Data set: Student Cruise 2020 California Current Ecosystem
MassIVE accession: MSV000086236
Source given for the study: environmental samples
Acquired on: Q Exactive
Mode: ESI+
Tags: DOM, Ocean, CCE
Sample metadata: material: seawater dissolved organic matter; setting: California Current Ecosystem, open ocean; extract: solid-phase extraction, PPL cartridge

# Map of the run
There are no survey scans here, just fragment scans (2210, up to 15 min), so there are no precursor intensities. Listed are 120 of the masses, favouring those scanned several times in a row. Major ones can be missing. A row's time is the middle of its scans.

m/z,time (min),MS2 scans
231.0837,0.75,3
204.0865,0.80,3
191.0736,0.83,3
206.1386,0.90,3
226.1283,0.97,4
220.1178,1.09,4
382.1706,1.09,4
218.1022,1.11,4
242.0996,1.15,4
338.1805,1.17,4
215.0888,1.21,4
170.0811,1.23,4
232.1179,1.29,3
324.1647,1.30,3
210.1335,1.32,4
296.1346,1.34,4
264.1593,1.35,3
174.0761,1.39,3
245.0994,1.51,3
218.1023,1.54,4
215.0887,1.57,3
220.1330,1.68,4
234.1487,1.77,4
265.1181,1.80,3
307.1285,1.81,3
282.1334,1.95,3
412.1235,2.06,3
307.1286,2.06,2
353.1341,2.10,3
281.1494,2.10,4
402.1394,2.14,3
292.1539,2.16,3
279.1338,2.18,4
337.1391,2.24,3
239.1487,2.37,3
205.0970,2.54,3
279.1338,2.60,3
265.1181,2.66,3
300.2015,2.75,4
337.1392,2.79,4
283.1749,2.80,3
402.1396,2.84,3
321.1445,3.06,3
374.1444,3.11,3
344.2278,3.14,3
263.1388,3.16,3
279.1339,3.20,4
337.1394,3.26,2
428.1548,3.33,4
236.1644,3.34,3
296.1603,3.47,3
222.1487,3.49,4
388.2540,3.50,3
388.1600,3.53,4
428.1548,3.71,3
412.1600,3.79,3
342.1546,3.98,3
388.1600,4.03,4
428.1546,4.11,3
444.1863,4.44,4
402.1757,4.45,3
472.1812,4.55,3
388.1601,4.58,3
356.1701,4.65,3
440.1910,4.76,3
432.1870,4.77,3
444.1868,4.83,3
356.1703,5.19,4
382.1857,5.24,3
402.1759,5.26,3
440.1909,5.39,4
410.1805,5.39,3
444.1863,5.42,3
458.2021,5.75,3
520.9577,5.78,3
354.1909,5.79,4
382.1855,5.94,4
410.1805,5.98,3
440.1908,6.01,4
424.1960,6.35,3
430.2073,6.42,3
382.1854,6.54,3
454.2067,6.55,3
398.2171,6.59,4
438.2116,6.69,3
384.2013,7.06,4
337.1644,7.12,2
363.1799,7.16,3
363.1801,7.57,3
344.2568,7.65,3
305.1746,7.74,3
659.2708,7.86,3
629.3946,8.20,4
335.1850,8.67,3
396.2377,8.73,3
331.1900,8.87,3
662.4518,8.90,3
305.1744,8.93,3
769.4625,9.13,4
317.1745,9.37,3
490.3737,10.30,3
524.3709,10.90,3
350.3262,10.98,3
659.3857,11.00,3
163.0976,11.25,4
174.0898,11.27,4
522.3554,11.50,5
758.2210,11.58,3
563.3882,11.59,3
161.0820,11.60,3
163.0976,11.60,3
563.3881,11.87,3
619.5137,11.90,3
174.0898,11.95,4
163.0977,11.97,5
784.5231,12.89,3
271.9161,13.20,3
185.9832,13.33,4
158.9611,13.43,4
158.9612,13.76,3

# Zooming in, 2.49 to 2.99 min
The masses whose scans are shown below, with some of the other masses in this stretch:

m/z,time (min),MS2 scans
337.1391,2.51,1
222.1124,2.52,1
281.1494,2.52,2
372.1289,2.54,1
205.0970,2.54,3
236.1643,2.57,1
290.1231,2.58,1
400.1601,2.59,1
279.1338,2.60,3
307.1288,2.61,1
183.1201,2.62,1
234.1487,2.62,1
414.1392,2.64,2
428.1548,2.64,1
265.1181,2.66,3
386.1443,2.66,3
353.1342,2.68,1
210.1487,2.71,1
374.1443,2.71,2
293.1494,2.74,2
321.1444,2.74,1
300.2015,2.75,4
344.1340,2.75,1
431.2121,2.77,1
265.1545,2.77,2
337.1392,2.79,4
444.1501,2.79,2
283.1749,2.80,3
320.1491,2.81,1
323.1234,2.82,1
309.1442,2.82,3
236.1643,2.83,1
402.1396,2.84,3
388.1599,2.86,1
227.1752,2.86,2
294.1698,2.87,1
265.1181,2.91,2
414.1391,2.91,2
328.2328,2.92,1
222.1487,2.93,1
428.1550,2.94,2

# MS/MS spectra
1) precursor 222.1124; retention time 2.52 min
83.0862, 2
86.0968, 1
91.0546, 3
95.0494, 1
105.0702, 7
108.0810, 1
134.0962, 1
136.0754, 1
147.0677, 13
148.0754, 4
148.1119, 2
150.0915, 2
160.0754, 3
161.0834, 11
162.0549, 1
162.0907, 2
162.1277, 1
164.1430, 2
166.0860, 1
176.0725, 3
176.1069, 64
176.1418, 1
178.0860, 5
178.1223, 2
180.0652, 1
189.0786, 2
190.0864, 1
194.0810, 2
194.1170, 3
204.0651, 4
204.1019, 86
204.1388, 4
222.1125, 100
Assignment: Ion C12H16NO3+, likely [M+H]+ of C12H15NO3; structure open. Confidence 0.92.
Annotated peaks:
  105.0702: C8H9+
  147.0677: C9H9NO+•
  148.0754: C9H10NO+ loss of C3H6O2
  161.0834: C10H11NO+•
  176.1069: C11H14NO+ loss of CH2O2
  178.0860: C10H12NO2+ loss of C2H4O
  204.1019: C12H14NO2+ loss of H2O
  222.1125: precursor

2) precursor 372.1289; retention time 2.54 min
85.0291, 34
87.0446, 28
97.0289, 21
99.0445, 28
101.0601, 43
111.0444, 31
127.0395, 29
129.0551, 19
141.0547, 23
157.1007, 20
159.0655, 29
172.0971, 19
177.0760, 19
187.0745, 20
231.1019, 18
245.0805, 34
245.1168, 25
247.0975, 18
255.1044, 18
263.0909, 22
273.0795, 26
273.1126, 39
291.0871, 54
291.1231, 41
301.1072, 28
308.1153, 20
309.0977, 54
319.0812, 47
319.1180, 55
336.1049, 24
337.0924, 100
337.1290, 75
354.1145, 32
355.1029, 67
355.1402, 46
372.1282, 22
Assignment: Composition C16H22NO9+; not identified further. Confidence 1.00.
Annotated peaks:
  85.0291: C4H5O2+
  87.0446: C4H7O2+
  97.0289: C5H5O2+
  99.0445: C5H7O2+
  101.0601: C5H9O2+
  111.0444: C6H7O2+
  127.0395: C6H7O3+
  129.0551: C6H9O3+
  141.0547: C7H9O3+
  157.1007: C12H13+
  159.0655: C7H11O4+
  172.0971: C8H14NO3+
  177.0760: C7H13O5+
  231.1019: C14H15O3+
  247.0975: C14H15O4+
  291.0871: C15H15O6+
  309.0977: C15H17O7+ loss of CH5NO2
  319.0812: C16H15O7+ loss of 2 H2O + NH3
  337.0924: C16H17O8+ loss of H2O + NH3
  355.1029: C16H19O9+ loss of NH3
  372.1282: precursor

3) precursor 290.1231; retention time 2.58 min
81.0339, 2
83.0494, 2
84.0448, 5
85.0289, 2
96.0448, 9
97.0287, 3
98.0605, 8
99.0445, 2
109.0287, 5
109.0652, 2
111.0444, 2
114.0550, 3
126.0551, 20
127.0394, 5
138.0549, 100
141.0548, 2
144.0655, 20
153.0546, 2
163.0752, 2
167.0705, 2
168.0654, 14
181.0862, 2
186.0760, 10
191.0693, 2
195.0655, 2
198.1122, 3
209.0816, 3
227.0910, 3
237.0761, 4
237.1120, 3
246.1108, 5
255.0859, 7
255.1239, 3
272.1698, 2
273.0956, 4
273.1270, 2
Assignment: Composition C12H20NO7+; not identified further. Confidence 1.00. Class: Organooxygen compounds.
Annotated peaks:
  84.0448: C4H6NO+
  96.0448: C5H6NO+
  98.0605: C5H8NO+
  109.0287: C6H5O2+
  126.0551: C6H8NO2+
  127.0394: C6H7O3+
  138.0549: C7H8NO2+
  144.0655: C6H10NO3+
  168.0654: C8H10NO3+
  186.0760: C8H12NO4+
  237.0761: C12H13O5+ loss of 2 H2O + NH3

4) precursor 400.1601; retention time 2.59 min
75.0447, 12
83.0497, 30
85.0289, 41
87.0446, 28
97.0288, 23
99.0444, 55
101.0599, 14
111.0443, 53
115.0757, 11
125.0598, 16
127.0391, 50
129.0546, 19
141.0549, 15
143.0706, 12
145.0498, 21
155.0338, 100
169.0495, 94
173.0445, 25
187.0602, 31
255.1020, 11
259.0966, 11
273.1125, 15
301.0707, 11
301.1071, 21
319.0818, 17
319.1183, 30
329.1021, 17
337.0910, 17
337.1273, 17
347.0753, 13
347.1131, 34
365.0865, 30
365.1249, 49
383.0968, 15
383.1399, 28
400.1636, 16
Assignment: Ion C18H26NO9+, likely [M+NH4]+ of C18H22O9; structure open. Confidence 0.99.
Annotated peaks:
  75.0447: C3H7O2+
  83.0497: C5H7O+
  85.0289: C4H5O2+
  87.0446: C4H7O2+
  97.0288: C5H5O2+
  99.0444: C5H7O2+
  101.0599: C5H9O2+
  111.0443: C6H7O2+
  115.0757: C6H11O2+
  125.0598: C7H9O2+
  127.0391: C6H7O3+
  129.0546: C6H9O3+
  141.0549: C7H9O3+
  143.0706: C7H11O3+
  145.0498: C6H9O4+
  155.0338: C7H7O4+
  169.0495: C8H9O4+
  173.0445: C7H9O5+
  187.0602: C8H11O5+
  255.1020: C16H15O3+
  259.0966: C15H15O4+
  273.1125: C16H17O4+
  301.0707: C16H13O6+
  301.1071: C17H17O5+
  319.0818: C16H15O7+
  319.1183: C17H19O6+
  329.1021: C18H17O6+
  347.1131: C18H19O7+ loss of 2 H2O + NH3
  365.1249: C18H21O8+ loss of H2O + NH3
  400.1636: precursor

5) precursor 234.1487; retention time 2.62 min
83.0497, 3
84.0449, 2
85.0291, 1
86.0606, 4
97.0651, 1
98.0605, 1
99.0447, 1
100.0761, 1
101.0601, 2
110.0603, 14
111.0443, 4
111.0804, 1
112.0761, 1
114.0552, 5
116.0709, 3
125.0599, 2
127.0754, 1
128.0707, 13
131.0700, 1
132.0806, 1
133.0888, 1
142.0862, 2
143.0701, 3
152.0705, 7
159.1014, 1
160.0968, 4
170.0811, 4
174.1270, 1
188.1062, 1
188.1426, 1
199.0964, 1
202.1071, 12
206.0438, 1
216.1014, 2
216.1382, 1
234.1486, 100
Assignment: Composition C14H20NO2+; not identified further. Confidence 0.99.
Annotated peaks:
  83.0497: C5H7O+
  84.0449: C4H6NO+
  85.0291: C4H5O2+
  86.0606: C4H8NO+
  97.0651: C6H9O+
  98.0605: C5H8NO+
  99.0447: C5H7O2+
  100.0761: C5H10NO+
  101.0601: C5H9O2+
  110.0603: C6H8NO+
  111.0443: C6H7O2+
  111.0804: C7H11O+
  112.0761: C6H10NO+
  114.0552: C5H8NO2+
  116.0709: C5H10NO2+
  125.0599: C7H9O2+
  127.0754: C7H11O2+
  128.0707: C6H10NO2+
  132.0806: C9H10N+
  142.0862: C7H12NO2+ loss of C7H8
  152.0705: C8H10NO2+ loss of C6H10
  216.1382: C14H18NO+ loss of H2O
  234.1486: precursor

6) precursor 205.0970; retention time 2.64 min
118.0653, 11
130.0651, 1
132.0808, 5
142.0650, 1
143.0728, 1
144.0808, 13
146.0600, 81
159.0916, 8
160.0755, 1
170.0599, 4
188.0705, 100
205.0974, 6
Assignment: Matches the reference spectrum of Tryptophan. Formula C11H12N2O2, ion [M+H]+, structure NC(Cc1c[nH]c2ccccc12)C(=O)O. Could also be O=C(O)CNCc1c[nH]c2ccccc12. (Organoheterocyclic compounds > Indoles and derivatives).
Annotated peaks:
  118.0653: C8H8N+ loss of C3H5NO2
  130.0651: C9H8N+ loss of C2H5NO2
  132.0808: C9H10N+ loss of C2H3NO2
  142.0650: C10H8N+ loss of CH5NO2
  144.0808: C10H10N+ loss of CH3NO2
  146.0600: C9H8NO+ loss of C2H5NO
  159.0916: C10H11N2+ loss of CH2O2
  160.0755: C10H10NO+ loss of CH3NO
  170.0599: C11H8NO+ loss of H2O + NH3
  188.0705: C11H10NO2+ loss of NH3
  205.0974: precursor

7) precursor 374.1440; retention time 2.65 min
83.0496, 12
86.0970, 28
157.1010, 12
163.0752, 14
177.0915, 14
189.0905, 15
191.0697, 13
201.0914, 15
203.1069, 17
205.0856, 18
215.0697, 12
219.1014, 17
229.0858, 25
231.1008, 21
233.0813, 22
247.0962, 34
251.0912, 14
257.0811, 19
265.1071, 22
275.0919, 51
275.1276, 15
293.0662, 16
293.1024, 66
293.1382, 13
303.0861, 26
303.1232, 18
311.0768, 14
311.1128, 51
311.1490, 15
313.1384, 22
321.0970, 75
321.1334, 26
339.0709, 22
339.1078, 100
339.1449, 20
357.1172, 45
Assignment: Composition C16H24NO9+; not identified further. Confidence 1.00.
Annotated peaks:
  83.0496: C5H7O+
  157.1010: C12H13+
  163.0752: C10H11O2+
  177.0915: C11H13O2+
  201.0914: C13H13O2+
  203.1069: C13H15O2+
  205.0856: C12H13O3+
  219.1014: C13H15O3+
  229.0858: C14H13O3+
  233.0813: C13H13O4+
  247.0962: C14H15O4+
  251.0912: C13H15O5+
  257.0811: C15H13O4+
  265.1071: C14H17O5+
  275.0919: C15H15O5+
  293.0662: C14H13O7+
  293.1024: C15H17O6+
  311.0768: C14H15O8+
  311.1128: C15H19O7+ loss of CH5NO2
  321.0970: C16H17O7+ loss of 2 H2O + NH3
  339.1078: C16H19O8+ loss of H2O + NH3

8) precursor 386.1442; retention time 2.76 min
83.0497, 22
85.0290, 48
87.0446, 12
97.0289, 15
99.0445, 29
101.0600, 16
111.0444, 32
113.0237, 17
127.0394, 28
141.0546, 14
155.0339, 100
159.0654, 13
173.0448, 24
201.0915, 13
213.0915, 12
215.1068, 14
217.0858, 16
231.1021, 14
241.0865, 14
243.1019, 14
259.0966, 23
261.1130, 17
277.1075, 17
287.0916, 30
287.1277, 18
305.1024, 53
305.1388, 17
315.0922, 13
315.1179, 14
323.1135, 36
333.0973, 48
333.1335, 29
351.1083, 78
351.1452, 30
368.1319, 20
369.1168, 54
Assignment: Ion C17H24NO9+, likely [M+NH4]+ of C17H20O9; structure open. Confidence 0.98.
Annotated peaks:
  83.0497: C5H7O+
  85.0290: C4H5O2+
  87.0446: C4H7O2+
  97.0289: C5H5O2+
  99.0445: C5H7O2+
  101.0600: C5H9O2+
  111.0444: C6H7O2+
  113.0237: C5H5O3+
  127.0394: C6H7O3+
  141.0546: C7H9O3+
  155.0339: C7H7O4+
  159.0654: C7H11O4+
  173.0448: C7H9O5+
  201.0915: C13H13O2+
  213.0915: C14H13O2+
  215.1068: C14H15O2+
  217.0858: C13H13O3+
  231.1021: C14H15O3+
  241.0865: C15H13O3+
  243.1019: C15H15O3+
  259.0966: C15H15O4+
  261.1130: C15H17O4+
  277.1075: C15H17O5+
  287.0916: C16H15O5+
  305.1024: C16H17O6+
  323.1135: C16H19O7+ loss of CH5NO2
  333.0973: C17H17O7+ loss of 2 H2O + NH3
  351.1083: C17H19O8+ loss of H2O + NH3

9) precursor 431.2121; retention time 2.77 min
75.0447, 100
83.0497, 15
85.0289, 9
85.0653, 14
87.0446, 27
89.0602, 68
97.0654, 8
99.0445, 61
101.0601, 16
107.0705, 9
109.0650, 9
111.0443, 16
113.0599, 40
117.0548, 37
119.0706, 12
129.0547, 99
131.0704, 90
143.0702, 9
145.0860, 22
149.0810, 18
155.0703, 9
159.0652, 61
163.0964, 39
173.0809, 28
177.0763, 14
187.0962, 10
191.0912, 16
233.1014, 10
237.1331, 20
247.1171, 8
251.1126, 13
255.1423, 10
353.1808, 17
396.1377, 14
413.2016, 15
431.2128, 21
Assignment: Ion C17H35O12+, likely [M+H]+ of C17H34O12; structure open. Confidence 0.95.
Annotated peaks:
  75.0447: C3H7O2+
  83.0497: C5H7O+
  85.0289: C4H5O2+
  85.0653: C5H9O+
  87.0446: C4H7O2+
  89.0602: C4H9O2+
  97.0654: C6H9O+
  99.0445: C5H7O2+
  101.0601: C5H9O2+
  107.0705: C4H11O3+
  109.0650: C7H9O+
  111.0443: C6H7O2+
  113.0599: C6H9O2+
  117.0548: C5H9O3+
  119.0706: C5H11O3+
  129.0547: C6H9O3+
  131.0704: C6H11O3+
  143.0702: C7H11O3+
  145.0860: C7H13O3+
  149.0810: C6H13O4+
  155.0703: C8H11O3+
  159.0652: C7H11O4+
  163.0964: C7H15O4+
  173.0809: C8H13O4+
  177.0763: C7H13O5+
  187.0962: C9H15O4+
  191.0912: C8H15O5+
  237.1331: C10H21O6+
  251.1126: C10H19O7+
  353.1808: C15H29O9+ loss of C2H6O3
  431.2128: precursor

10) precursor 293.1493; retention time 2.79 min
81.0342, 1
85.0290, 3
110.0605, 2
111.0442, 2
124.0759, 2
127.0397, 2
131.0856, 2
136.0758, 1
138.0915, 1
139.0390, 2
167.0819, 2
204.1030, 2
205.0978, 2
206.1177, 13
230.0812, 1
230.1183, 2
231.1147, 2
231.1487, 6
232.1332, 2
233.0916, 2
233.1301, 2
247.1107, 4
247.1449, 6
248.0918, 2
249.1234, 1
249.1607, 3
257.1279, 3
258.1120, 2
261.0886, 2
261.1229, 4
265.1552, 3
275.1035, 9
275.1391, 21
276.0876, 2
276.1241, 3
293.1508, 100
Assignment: Composition C15H21N2O4+; not identified further. Confidence 0.99.
Annotated peaks:
  81.0342: C5H5O+
  85.0290: C4H5O2+
  110.0605: C6H8NO+
  111.0442: C6H7O2+
  124.0759: C7H10NO+
  127.0397: C6H7O3+
  131.0856: C10H11+
  136.0758: C8H10NO+
  138.0915: C8H12NO+
  139.0390: C7H7O3+
  167.0819: C8H11N2O2+
  204.1030: C12H14NO2+ loss of C3H7NO2
  205.0978: C11H13N2O2+ loss of C4H8O2
  206.1177: C12H16NO2+ loss of C3H5NO2
  230.0812: C13H12NO3+
  230.1183: C14H16NO2+ loss of CH5NO2
  232.1332: C14H18NO2+ loss of CH3NO2
  233.1301: C13H17N2O2+ loss of C2H4O2
  247.1449: C14H19N2O2+ loss of CH2O2
  248.0918: C13H14NO4+ loss of C2H7N
  249.1234: C13H17N2O3+ loss of C2H4O
  249.1607: C14H21N2O2+ loss of CO2
  265.1552: C14H21N2O3+ loss of CO
  275.1391: C15H19N2O3+ loss of H2O
  276.1241: C15H18NO4+ loss of NH3
  293.1508: precursor
Structure candidates for C15H20N2O4 [M+H]+, most likely first:
  Epiderstatin, CC1CC(C)C(O)=NC1=CC(=O)CC1CC(=O)N=C(O)C1 (0.06)
  Bripiodionen, CC(C)C1OC(=C2C(=O)C(CC(N)=O)N=C2O)C=CC1C (0.05)
  not listed (0.89)

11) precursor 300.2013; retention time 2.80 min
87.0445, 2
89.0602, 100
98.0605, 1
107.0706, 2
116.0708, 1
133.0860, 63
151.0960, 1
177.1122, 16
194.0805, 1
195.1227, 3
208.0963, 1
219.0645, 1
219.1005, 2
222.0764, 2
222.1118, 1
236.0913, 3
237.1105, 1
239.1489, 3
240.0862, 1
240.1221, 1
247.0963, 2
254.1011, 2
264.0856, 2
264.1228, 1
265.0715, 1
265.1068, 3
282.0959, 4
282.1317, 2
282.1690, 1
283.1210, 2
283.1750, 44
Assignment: C12H26O7, seen as [M+NH4]+; assigned to Hexaethylene glycol, OCCOCCOCCOCCOCCOCCO. Confidence 0.95. Class: Organooxygen compounds.
Annotated peaks:
  89.0602: C4H9O2+ (*CCOCCO)
  133.0860: C6H13O3+ (*CCOCCOCCO)
  283.1750: C12H27O7+ loss of NH3
Structure candidates for C12H26O7 [M+NH4]+, most likely first:
  Hexaethylene glycol, OCCOCCOCCOCCOCCOCCO (0.95)
  not listed (0.05)

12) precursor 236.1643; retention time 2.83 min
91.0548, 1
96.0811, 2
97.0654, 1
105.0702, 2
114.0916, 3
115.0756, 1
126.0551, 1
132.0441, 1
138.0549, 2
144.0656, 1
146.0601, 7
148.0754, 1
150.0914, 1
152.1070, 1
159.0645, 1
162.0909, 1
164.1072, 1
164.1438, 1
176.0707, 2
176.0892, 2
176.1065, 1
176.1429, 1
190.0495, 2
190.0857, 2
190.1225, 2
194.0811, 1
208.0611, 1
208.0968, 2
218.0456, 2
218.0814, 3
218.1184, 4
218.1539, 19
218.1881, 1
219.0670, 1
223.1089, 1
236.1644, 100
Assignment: Composition C14H22NO2+; not identified further. Confidence 0.99.
Annotated peaks:
  91.0548: C7H7+
  96.0811: C6H10N+
  97.0654: C6H9O+
  105.0702: C8H9+
  114.0916: C6H12NO+
  115.0756: C6H11O2+
  126.0551: C6H8NO2+
  138.0549: C7H8NO2+ loss of C7H14
  148.0754: C9H10NO+ loss of C5H12O
  150.0914: C9H12NO+ loss of C5H10O
  152.1070: C9H14NO+ loss of C5H8O
  162.0909: C10H12NO+ loss of C4H10O
  164.1072: C10H14NO+ loss of C4H8O
  164.1438: C11H18N+ loss of C3H4O2
  190.1225: C12H16NO+ loss of C2H6O
  218.1539: C14H20NO+ loss of H2O
  236.1644: precursor

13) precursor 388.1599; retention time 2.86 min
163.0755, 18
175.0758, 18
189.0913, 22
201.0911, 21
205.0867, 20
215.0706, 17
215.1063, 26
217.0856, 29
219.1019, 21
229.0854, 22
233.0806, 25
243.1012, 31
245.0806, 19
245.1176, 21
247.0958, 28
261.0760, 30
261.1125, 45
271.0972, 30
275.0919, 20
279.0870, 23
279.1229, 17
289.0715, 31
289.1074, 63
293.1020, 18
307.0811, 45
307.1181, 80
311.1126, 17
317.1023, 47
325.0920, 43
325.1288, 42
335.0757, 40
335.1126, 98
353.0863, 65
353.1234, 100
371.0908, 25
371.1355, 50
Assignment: Ion C17H26NO9+, likely [M+NH4]+ of C17H22O9; structure open. Confidence 0.99.
Annotated peaks:
  163.0755: C10H11O2+
  175.0758: C11H11O2+
  189.0913: C12H13O2+
  201.0911: C13H13O2+
  205.0867: C12H13O3+
  219.1019: C13H15O3+
  245.0806: C14H13O4+
  245.1176: C15H17O3+
  261.0760: C14H13O5+
  261.1125: C15H17O4+
  271.0972: C16H15O4+
  275.0919: C15H15O5+
  279.0870: C14H15O6+
  279.1229: C15H19O5+
  289.0715: C15H13O6+
  289.1074: C16H17O5+
  293.1020: C15H17O6+
  307.0811: C15H15O7+
  307.1181: C16H19O6+
  311.1126: C15H19O7+ loss of C2H7NO2
  317.1023: C17H17O6+
  325.0920: C15H17O8+
  325.1288: C16H21O7+ loss of CH5NO2
  335.1126: C17H19O7+ loss of 2 H2O + NH3
  353.1234: C17H21O8+ loss of H2O + NH3
  371.1355: C17H23O9+ loss of NH3

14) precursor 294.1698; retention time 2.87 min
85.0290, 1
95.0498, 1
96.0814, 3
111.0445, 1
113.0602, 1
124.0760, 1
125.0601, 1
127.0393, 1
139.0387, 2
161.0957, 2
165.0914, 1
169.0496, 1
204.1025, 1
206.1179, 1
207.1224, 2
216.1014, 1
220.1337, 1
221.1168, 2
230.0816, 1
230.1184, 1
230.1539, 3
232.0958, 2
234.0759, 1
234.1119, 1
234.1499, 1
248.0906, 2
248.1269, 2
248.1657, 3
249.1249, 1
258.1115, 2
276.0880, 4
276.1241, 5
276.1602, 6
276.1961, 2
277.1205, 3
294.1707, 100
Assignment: Composition C16H24NO4+; not identified further. Confidence 0.95.
Annotated peaks:
  85.0290: C4H5O2+
  95.0498: C6H7O+
  96.0814: C6H10N+
  111.0445: C6H7O2+
  113.0602: C6H9O2+
  124.0760: C7H10NO+
  125.0601: C7H9O2+
  127.0393: C6H7O3+
  139.0387: C7H7O3+
  161.0957: C11H13O+
  165.0914: C10H13O2+
  169.0496: C8H9O4+
  204.1025: C12H14NO2+ loss of C4H10O2
  206.1179: C12H16NO2+ loss of C4H8O2
  220.1337: C13H18NO2+ loss of C3H6O2
  230.1184: C14H16NO2+
  230.1539: C15H20NO+ loss of CH2O2 + H2O
  234.1499: C14H20NO2+ loss of C2H4O2
  248.1657: C15H22NO2+ loss of CH2O2
  276.1602: C16H22NO3+ loss of H2O
  294.1707: precursor

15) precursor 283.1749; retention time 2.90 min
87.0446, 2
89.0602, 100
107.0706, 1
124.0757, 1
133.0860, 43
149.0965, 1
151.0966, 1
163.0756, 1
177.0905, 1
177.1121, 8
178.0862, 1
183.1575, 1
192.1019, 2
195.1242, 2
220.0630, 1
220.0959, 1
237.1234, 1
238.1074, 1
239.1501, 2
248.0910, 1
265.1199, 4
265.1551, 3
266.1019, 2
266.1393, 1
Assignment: Appears at about the same time as scan 11, and together they fit one molecule, C12H26O7, as [M+NH4]+ there and [M+H]+ here. Neutral formula C12H26O7 ([M+H]+); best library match Hexaethylene glycol, SMILES OCCOCCOCCOCCOCCOCCO. Class: Organic oxygen compounds > Organooxygen compounds.
Annotated peaks:
  87.0446: C4H7O2+
  89.0602: C4H9O2+ (*CCOCCO)
  133.0860: C6H13O3+ (*CCOCCOCCO)
  151.0966: C6H15O4+ (*OCCOCCOCCO)
  177.1121: C8H17O4+ (*CCOCCOCCOCCO)
  195.1242: C8H19O5+ (*OCCOCCOCCOCCO)
  239.1501: C10H23O6+ loss of C2H4O

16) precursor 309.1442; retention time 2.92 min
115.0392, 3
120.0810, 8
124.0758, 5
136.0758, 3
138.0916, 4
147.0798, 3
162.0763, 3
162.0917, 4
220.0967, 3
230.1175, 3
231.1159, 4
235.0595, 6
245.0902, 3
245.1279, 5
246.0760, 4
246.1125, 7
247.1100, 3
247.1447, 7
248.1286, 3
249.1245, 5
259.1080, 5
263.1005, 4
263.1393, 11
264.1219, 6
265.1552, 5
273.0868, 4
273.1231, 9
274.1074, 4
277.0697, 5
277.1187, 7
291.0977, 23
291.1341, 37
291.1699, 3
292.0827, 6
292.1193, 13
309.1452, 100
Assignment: Composition C15H21N2O5+; not identified further. Confidence 0.99.
Annotated peaks:
  115.0392: C5H7O3+
  120.0810: C8H10N+
  124.0758: C7H10NO+
  136.0758: C8H10NO+
  138.0916: C8H12NO+
  162.0763: C6H12NO4+
  162.0917: C10H12NO+
  220.0967: C12H14NO3+ loss of C3H7NO2
  230.1175: C14H16NO2+ loss of CH5NO3
  246.0760: C13H12NO4+
  246.1125: C14H16NO3+ loss of CH5NO2
  247.1447: C14H19N2O2+ loss of CH2O3
  248.1286: C14H18NO3+ loss of CH3NO2
  249.1245: C13H17N2O3+ loss of C2H4O2
  259.1080: C14H15N2O3+
  263.1393: C14H19N2O3+ loss of CH2O2
  265.1552: C14H21N2O3+ loss of CO2
  274.1074: C15H16NO4+ loss of H2O + NH3
  277.1187: C14H17N2O4+ loss of CH4O
  291.1341: C15H19N2O4+ loss of H2O
  292.1193: C15H18NO5+ loss of NH3
  309.1452: precursor

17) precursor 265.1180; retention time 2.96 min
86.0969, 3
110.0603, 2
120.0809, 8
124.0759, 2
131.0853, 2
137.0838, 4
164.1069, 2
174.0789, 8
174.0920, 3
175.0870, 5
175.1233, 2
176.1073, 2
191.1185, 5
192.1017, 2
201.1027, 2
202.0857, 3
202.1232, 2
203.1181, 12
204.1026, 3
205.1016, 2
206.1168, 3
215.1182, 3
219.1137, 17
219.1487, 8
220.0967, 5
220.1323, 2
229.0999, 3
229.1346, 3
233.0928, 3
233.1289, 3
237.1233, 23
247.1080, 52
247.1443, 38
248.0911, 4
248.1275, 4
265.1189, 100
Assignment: Composition C13H17N2O4+; not identified further. Confidence 0.99.
Annotated peaks:
  86.0969: C5H12N+
  110.0603: C6H8NO+
  120.0809: C8H10N+
  124.0759: C7H10NO+
  174.0789: C10H10N2O+•
  174.0920: C11H12NO+ loss of C2H5NO3
  175.0870: C10H11N2O+ loss of C3H6O3
  176.1073: C11H14NO+ loss of C2H3NO3
  191.1185: C11H15N2O+ loss of C2H2O3
  203.1181: C12H15N2O+ loss of CH2O3
  204.1026: C12H14NO2+ loss of CH3NO2
  219.1137: C12H15N2O2+ loss of CH2O2
  220.0967: C12H14NO3+ loss of CH3NO
  233.0928: C12H13N2O3+ loss of CH4O
  237.1233: C12H17N2O3+ loss of CO
  247.1080: C13H15N2O3+ loss of H2O
  265.1189: precursor

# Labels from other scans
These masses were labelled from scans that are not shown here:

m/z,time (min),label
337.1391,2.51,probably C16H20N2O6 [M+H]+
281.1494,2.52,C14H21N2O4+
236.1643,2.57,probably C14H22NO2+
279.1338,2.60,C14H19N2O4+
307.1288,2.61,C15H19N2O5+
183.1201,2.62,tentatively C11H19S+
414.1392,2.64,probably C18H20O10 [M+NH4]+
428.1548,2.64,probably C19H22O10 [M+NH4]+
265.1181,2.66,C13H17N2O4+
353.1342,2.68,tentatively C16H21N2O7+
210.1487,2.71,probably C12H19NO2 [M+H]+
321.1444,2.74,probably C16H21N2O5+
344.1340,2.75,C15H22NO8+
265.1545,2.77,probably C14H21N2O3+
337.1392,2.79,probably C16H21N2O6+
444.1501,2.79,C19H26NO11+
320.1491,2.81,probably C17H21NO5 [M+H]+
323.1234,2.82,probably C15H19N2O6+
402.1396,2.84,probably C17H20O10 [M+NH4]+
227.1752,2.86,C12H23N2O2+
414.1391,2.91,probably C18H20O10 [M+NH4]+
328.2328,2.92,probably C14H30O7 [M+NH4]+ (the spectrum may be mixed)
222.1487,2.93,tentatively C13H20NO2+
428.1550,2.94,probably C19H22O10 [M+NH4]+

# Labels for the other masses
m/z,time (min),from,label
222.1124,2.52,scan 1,probably C12H15NO3 [M+H]+
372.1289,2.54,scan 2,C16H22NO9+
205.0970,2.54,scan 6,"putatively Tryptophan or an isomer, C11H12N2O2 [M+H]+"
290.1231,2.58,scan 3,C12H20NO7+
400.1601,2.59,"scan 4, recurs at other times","probably C18H22O9 [M+NH4]+ (perhaps background, or a peak's tail)"
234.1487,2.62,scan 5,C14H20NO2+
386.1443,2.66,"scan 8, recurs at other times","probably C17H20O9 [M+NH4]+ (perhaps background, or a peak's tail)"
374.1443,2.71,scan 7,C16H24NO9+
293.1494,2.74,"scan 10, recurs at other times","C15H21N2O4+ (perhaps background, or a peak's tail)"
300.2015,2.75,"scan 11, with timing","probably [M+NH4]+ of the molecule that gives 283.1749 (putatively Hexaethylene glycol), usually a lab contaminant"
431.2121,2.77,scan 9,probably C17H34O12 [M+H]+
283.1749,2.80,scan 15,"putatively Hexaethylene glycol, C12H26O7 [M+H]+, usually a lab contaminant"
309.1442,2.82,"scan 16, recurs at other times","C15H21N2O5+ (perhaps background, or a peak's tail)"
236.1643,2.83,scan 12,C14H22NO2+
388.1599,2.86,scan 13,probably C17H22O9 [M+NH4]+
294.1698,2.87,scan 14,C16H24NO4+
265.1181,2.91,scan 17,C13H17N2O4+

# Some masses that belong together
- At 2.80 min, 2 masses probably come from one molecule, putatively Hexaethylene glycol (C12H26O7), usually a lab contaminant: 283.1749 [M+H]+ and 300.2015 [M+NH4]+.